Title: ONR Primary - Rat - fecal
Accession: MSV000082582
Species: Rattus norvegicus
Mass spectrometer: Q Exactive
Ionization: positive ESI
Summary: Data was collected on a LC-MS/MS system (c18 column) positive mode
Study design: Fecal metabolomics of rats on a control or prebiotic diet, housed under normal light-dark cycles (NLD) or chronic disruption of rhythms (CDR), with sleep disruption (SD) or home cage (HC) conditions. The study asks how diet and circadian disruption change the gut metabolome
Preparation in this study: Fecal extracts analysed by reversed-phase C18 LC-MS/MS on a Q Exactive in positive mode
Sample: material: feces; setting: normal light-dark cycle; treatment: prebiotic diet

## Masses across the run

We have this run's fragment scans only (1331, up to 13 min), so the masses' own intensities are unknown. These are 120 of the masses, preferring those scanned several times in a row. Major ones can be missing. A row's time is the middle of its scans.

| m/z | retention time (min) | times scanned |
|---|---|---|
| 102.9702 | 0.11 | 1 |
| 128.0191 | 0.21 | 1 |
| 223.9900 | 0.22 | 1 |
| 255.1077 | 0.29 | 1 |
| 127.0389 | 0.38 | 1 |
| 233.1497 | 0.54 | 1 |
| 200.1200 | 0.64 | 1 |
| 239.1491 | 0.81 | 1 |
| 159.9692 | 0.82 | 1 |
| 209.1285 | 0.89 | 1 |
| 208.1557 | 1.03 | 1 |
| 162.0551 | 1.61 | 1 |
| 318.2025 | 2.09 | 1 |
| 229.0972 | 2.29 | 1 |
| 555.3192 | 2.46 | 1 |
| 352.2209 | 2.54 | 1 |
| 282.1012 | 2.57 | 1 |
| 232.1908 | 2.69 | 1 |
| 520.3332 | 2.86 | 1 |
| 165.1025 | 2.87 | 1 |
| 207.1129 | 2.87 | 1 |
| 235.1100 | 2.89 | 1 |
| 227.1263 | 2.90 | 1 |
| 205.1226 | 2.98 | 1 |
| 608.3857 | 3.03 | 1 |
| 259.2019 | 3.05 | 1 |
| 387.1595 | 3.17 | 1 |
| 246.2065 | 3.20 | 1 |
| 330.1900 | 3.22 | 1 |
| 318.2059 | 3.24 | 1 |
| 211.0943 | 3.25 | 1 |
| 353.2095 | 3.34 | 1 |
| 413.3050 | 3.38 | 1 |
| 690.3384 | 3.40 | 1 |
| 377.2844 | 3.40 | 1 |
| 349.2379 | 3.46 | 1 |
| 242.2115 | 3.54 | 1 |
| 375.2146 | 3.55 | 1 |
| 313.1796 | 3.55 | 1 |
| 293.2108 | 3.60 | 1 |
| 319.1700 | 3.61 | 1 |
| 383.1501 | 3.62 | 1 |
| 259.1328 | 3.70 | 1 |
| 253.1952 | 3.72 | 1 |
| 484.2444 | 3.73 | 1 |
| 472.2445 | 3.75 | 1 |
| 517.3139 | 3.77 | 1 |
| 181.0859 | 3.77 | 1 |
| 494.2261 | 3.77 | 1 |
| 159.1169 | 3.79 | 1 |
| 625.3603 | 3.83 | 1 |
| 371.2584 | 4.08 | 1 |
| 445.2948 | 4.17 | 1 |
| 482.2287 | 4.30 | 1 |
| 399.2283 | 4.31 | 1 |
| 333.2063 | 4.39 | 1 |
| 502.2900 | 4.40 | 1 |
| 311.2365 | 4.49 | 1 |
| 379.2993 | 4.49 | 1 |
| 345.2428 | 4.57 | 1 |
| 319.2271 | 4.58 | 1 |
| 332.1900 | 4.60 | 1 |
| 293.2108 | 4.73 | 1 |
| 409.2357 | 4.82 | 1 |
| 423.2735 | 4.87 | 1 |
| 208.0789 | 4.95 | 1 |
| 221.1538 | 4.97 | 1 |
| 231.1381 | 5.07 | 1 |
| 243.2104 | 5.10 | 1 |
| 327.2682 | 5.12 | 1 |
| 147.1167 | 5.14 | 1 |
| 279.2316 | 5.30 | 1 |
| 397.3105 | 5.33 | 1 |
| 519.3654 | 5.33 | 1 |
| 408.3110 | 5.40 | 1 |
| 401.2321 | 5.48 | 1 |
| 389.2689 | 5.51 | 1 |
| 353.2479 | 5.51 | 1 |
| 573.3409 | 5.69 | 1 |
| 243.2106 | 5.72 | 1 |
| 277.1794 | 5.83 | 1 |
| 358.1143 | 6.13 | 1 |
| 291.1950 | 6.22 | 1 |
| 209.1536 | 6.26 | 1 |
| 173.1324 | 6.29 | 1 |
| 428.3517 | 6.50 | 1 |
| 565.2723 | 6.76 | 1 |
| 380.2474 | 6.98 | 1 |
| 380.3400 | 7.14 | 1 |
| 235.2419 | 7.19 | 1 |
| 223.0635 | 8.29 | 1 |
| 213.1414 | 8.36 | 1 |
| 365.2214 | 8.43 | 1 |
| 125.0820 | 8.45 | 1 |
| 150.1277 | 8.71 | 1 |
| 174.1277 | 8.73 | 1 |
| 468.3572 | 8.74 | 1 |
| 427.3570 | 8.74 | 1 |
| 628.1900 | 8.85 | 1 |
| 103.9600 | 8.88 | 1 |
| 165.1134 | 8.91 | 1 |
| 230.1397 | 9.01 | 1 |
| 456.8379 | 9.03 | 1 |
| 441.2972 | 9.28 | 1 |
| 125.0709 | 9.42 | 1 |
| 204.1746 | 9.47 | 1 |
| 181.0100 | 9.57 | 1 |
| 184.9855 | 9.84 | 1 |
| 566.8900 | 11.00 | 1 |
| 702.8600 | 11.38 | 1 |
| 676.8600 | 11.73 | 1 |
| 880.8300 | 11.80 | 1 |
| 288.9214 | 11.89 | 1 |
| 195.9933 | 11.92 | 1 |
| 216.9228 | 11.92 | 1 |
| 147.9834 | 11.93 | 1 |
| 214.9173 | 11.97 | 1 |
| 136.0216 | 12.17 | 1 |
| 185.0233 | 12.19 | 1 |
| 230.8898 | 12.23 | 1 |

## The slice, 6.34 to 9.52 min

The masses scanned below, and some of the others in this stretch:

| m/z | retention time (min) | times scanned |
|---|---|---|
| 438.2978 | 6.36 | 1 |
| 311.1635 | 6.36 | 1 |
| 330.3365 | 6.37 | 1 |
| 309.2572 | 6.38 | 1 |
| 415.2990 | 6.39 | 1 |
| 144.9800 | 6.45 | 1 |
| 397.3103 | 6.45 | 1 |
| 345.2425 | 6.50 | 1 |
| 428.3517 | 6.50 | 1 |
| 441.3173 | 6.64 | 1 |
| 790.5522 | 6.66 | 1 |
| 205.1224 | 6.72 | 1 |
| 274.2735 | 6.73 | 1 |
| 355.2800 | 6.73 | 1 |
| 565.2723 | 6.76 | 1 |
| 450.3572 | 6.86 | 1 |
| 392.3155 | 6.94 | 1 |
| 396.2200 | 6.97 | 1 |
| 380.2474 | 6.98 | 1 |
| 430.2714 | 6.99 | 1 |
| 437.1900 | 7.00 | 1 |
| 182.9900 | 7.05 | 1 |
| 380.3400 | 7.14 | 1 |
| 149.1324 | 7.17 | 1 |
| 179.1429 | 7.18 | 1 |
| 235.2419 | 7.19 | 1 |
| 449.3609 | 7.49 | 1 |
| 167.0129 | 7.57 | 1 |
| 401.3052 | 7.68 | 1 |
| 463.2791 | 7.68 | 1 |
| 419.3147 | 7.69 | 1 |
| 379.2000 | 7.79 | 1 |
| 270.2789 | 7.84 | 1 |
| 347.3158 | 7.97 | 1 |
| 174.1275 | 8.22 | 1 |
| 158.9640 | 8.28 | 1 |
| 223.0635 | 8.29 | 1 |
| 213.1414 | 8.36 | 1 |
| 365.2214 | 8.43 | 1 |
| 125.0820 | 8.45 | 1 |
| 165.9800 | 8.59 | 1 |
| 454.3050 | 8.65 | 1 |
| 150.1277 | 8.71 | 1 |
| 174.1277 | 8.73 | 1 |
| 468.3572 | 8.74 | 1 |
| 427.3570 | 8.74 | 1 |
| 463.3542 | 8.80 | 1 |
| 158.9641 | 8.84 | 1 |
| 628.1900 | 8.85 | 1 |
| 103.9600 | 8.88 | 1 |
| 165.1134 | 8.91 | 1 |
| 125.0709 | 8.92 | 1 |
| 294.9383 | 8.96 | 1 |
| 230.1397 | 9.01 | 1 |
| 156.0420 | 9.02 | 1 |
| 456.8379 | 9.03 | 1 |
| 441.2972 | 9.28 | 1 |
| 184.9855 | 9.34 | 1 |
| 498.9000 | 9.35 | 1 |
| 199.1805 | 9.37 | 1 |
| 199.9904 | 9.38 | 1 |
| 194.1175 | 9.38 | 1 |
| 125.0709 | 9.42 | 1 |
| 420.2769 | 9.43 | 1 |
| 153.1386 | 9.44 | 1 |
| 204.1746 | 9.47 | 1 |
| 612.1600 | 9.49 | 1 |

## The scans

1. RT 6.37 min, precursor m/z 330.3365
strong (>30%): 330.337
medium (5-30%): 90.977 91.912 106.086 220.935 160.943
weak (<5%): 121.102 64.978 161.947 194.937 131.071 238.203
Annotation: Best ion formula, uncertain: C20H44NO2+.

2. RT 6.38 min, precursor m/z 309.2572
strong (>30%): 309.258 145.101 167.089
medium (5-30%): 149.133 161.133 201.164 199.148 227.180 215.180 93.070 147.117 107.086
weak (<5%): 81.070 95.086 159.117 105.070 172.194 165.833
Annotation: Best ion formula, uncertain: C23H33+. Confidence 0.58.
Annotated peaks:
  81.070 C6H9+
  93.070 C7H9+
  95.086 C7H11+
  105.070 C8H9+
  107.086 C8H11+
  145.101 C11H13+
  147.117 C11H15+
  149.133 C11H17+
  159.117 C12H15+
  161.133 C12H17+
  199.148 C15H19+
  201.164 C15H21+
  215.180 C16H23+
  227.180 C17H23+
  309.258 precursor

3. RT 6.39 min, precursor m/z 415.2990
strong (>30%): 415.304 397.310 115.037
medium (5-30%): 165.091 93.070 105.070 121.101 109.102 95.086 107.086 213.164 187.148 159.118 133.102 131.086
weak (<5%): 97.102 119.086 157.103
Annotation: By mass alone: 159.118 C12H15+, 133.102 C10H13+, 131.086 C10H11+, 121.101 C9H13+, 119.086 C9H11+, 109.102 C8H13+, 107.086 C8H11+, 105.070 C8H9+, 97.102 C7H13+, 95.086 C7H11+, 93.070 C7H9+.

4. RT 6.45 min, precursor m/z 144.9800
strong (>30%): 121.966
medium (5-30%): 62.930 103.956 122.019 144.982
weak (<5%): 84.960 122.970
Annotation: Likely inorganic or metal-containing ion. Confidence 0.80.

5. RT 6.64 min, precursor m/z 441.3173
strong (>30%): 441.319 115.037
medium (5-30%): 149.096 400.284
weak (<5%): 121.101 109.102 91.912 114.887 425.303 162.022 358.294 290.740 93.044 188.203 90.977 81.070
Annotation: By mass alone: 149.096 C10H13O+, 121.101 C9H13+.

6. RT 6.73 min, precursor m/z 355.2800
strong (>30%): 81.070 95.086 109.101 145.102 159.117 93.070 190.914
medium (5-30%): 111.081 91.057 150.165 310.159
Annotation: Likely siloxane background ion. A better scan would help confirm this. Confidence 0.91.

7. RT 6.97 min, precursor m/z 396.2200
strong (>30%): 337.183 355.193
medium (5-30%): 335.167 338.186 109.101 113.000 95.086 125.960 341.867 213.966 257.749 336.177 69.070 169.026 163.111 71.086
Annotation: Ranked ion formulas (unconfirmed): C21H34NO4S+, score 0.63. The first would be C21H33NO4S as [M+H]+. Assuming C21H34NO4S+: peaks explained: 355.193 C19H31O4S+, 337.183 C19H29O3S+, 335.167 C19H27O3S+, 163.111 C11H15O+, 109.101 C8H13+, 95.086 C7H11+, 71.086 C5H11+, 69.070 C5H9+.

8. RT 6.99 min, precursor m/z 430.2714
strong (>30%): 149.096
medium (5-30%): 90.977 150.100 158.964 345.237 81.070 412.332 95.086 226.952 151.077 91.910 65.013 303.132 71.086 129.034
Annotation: C24H41KNO3+; most likely C24H41NO3 as [M+K]+. No structure assigned. Confidence 0.85. Likely class: Benzene and substituted derivatives. Another ion of the same compound would help confirm this.
Annotated peaks:
  71.086 C5H11+
  81.070 C6H9+
  95.086 C7H11+
  129.034 C9H5O+
  149.096 C10H13O+

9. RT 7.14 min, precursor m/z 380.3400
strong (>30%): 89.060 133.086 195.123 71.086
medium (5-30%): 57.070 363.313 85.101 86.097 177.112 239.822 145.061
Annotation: By mass alone: 145.061 C5H9N2O3+, 89.060 C4H9O2+, 86.097 C5H12N+, 85.101 C6H13+, 71.086 C5H11+, 57.070 C4H9+. Commonly read as 89.060 (polyethylene glycol unit), though other structures fit.

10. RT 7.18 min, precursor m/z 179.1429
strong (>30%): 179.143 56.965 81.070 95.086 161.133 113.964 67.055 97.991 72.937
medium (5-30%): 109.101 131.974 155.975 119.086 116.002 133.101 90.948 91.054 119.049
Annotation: Composition C12H19O+; not identified further. Confidence 0.99.
Candidates for C12H18O [M+H]+, with the chance of each:
  0.22 2-cyclohexylidenecyclohexan-1-one, O=C1CCCCC1=C1CCCCC1
  0.05 dodeca-2,4,6-trienal, CCCCCC=CC=CC=CC=O
  0.73 not listed
Annotated peaks:
  67.055 C5H7+
  81.070 C6H9+
  91.054 C7H7+
  95.086 C7H11+
  109.101 C8H13+
  119.086 C9H11+
  133.101 C10H13+
  161.133 C12H17+
  179.143 precursor

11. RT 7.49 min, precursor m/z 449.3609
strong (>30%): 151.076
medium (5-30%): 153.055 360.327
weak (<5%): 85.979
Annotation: Best ion formula, uncertain: C28H49O4+. A better scan would help confirm this. Confidence 0.79.
Annotated peaks:
  151.076 C9H11O2+
  153.055 C8H9O3+

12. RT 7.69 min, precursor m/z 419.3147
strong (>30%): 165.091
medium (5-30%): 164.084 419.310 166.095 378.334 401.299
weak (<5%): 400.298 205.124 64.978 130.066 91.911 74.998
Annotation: C26H43O4+; most likely C26H42O4 as [M+H]+. No structure assigned. Confidence 0.75.
Candidates for C26H42O4 [M+H]+, with the chance of each:
  0.50 11'-Carboxy-alpha-chromanol, Cc1c(C)c2c(c(C)c1O)CCC(C)(CCCC(C)CCCC(C)CCC(=O)O)O2
  0.03 CCCCCCOCCCCCCC(=O)C1(C)CCc2c(C)c(O)c(C)c(C)c2O1
  0.47 not listed
Annotated peaks:
  164.084 C10H12O2+•
  165.091 C10H13O2+

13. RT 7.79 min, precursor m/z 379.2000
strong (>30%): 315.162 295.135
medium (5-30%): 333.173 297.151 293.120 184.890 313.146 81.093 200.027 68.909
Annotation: Ranked ion formulas (unconfirmed): C23H27N2O3+, score 0.09.

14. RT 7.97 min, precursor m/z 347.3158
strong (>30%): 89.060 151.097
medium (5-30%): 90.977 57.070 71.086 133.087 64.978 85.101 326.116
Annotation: [M+H]+ of C20H42O4; a weak lead is 2-[2-(2-tetradecoxyethoxy)ethoxy]ethanol, CCCCCCCCCCCCCCOCCOCCOCCO or something close to it. Confidence 0.69. Likely class: Organooxygen compounds.
Annotated peaks:
  57.070 C4H9+
  71.086 C5H11+
  85.101 C6H13+
  151.097 C6H15O4+

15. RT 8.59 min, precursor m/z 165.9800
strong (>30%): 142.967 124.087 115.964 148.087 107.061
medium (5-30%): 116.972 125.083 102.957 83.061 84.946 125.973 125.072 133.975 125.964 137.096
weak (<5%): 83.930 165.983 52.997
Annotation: Unassigned.

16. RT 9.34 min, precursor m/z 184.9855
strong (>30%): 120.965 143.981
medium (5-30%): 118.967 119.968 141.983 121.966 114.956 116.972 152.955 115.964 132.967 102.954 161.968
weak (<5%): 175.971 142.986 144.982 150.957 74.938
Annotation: Likely inorganic or metal-containing ion. Confidence 0.80.

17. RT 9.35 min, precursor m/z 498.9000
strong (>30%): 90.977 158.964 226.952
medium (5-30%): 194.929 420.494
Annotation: Likely salt cluster ion. Confidence 0.96.

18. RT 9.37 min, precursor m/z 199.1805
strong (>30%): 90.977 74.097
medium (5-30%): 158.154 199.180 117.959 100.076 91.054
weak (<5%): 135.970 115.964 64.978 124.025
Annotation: Best ion formula, uncertain: C11H23N2O+. Much of the strong signal is not assigned to this ion.

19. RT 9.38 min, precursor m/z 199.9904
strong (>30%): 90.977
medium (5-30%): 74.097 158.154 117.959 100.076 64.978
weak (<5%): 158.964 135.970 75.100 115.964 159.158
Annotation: Likely inorganic or metal-containing ion. Confidence 0.80.

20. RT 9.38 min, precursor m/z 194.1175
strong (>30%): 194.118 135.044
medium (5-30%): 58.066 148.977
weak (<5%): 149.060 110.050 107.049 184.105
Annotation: [M]+ of C11H16NO2; a weak lead is (4-carboxyphenyl)methyl-trimethylazanium, C[N+](C)(C)Cc1ccc(C(=O)O)cc1 or something close to it. Confidence 0.52.
Candidates for C11H16NO2 [M]+, with the chance of each:
  0.34 (4-carboxyphenyl)methyl-trimethylazanium, C[N+](C)(C)Cc1ccc(C(=O)O)cc1
  0.06 (3-carboxyphenyl)methyl-trimethylazanium, C[N+](C)(C)Cc1cccc(C(=O)O)c1
  0.60 not listed
Annotated peaks:
  58.066 C3H8N+
  107.049 C7H7O+
  135.044 C8H7O2+
  149.060 C9H9O2+
  194.118 precursor

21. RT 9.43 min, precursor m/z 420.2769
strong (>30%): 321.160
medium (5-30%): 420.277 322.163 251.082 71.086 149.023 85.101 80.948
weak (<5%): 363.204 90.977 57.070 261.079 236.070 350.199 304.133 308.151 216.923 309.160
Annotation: By mass alone: 85.101 C6H13+, 71.086 C5H11+.

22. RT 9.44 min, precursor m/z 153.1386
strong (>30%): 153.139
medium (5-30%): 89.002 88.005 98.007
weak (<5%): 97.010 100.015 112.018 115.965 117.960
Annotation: Composition C9H17N2+; not identified further. Another ion of the same compound would help confirm this.

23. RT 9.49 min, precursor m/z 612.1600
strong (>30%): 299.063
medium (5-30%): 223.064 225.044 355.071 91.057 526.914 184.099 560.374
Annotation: Likely siloxane background ion. Confidence 0.95.

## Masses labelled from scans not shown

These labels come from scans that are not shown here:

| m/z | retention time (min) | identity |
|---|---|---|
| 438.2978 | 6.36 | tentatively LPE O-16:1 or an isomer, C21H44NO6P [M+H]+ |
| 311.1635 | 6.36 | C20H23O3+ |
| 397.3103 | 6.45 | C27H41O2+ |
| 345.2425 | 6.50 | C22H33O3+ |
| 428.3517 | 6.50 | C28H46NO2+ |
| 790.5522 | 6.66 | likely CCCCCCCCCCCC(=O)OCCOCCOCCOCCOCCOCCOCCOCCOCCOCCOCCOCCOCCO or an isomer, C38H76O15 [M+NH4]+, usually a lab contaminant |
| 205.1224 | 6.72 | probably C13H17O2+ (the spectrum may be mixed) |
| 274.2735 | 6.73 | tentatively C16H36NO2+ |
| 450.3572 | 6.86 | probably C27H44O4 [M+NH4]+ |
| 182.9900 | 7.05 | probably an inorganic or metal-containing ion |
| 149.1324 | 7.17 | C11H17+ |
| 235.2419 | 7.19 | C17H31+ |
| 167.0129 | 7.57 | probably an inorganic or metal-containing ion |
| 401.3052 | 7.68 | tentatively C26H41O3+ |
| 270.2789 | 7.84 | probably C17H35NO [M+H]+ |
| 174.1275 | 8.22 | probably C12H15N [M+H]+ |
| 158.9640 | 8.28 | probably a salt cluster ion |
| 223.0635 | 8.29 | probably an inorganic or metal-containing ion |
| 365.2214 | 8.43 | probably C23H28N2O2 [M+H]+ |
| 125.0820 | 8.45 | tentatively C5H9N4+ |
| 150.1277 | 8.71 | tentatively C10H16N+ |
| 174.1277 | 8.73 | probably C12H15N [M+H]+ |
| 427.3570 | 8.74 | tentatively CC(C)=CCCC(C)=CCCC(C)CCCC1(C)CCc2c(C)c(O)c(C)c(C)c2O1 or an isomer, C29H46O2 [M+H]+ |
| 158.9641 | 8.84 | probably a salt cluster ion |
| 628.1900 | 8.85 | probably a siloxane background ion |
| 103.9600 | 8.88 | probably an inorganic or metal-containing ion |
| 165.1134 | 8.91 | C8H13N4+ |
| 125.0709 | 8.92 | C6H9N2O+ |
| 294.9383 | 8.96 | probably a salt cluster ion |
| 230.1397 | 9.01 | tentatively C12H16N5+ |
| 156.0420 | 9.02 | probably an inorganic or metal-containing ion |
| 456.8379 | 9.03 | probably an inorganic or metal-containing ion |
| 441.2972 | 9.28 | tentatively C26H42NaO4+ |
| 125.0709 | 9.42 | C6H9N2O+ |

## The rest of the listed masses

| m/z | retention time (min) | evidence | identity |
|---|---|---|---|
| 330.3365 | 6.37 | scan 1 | tentatively C20H44NO2+ |
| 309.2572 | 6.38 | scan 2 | tentatively C23H33+ |
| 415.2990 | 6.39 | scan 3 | unassigned |
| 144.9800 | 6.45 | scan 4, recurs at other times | probably an inorganic or metal-containing ion (perhaps background, or a peak's tail) |
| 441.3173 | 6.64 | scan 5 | unassigned |
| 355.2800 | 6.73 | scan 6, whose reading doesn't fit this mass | unassigned |
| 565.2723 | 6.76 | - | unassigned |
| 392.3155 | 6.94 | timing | probably [M+H]+ of the molecule that gives 430.2714 (C24H41NO3) |
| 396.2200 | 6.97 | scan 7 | unassigned |
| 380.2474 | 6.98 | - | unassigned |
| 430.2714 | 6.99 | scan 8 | probably C24H41NO3 [M+K]+ |
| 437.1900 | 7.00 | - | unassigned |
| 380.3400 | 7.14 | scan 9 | unassigned |
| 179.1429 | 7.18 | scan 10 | C12H19O+ |
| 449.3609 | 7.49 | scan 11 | tentatively C28H49O4+ |
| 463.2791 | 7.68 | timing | probably [M+2Na-H]+ of the molecule that gives 419.3147 (C26H42O4) |
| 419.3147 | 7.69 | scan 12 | probably C26H42O4 [M+H]+ |
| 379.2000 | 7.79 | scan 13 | unassigned |
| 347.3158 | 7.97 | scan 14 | tentatively 2-[2-(2-tetradecoxyethoxy)ethoxy]ethanol or an isomer, C20H42O4 [M+H]+, usually a lab contaminant |
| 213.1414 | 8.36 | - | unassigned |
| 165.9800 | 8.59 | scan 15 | unassigned |
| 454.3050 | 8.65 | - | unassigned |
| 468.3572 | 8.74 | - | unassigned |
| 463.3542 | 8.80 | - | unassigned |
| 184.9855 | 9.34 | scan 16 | probably an inorganic or metal-containing ion |
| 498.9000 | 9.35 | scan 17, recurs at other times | probably a salt cluster ion (perhaps background, or a peak's tail) |
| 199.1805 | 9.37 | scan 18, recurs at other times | tentatively C11H23N2O+ (the spectrum may be mixed) (perhaps background, or a peak's tail) |
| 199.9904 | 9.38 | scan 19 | probably an inorganic or metal-containing ion |
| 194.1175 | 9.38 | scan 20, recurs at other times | tentatively (4-carboxyphenyl)methyl-trimethylazanium or an isomer, C11H16NO2 [M]+, usually a lab contaminant (perhaps background, or a peak's tail) |
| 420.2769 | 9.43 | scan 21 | unassigned |
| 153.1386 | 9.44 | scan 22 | probably C9H17N2+ |
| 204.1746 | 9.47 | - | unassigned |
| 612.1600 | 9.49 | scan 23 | probably a siloxane background ion |

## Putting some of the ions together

- At 6.99 min, 2 masses probably come from one molecule, C24H41NO3: 430.2714 [M+K]+ and 392.3155 [M+H]+.
- At 7.69 min, 2 masses probably come from one molecule, C26H42O4: 419.3147 [M+H]+ and 463.2791 [M+2Na-H]+.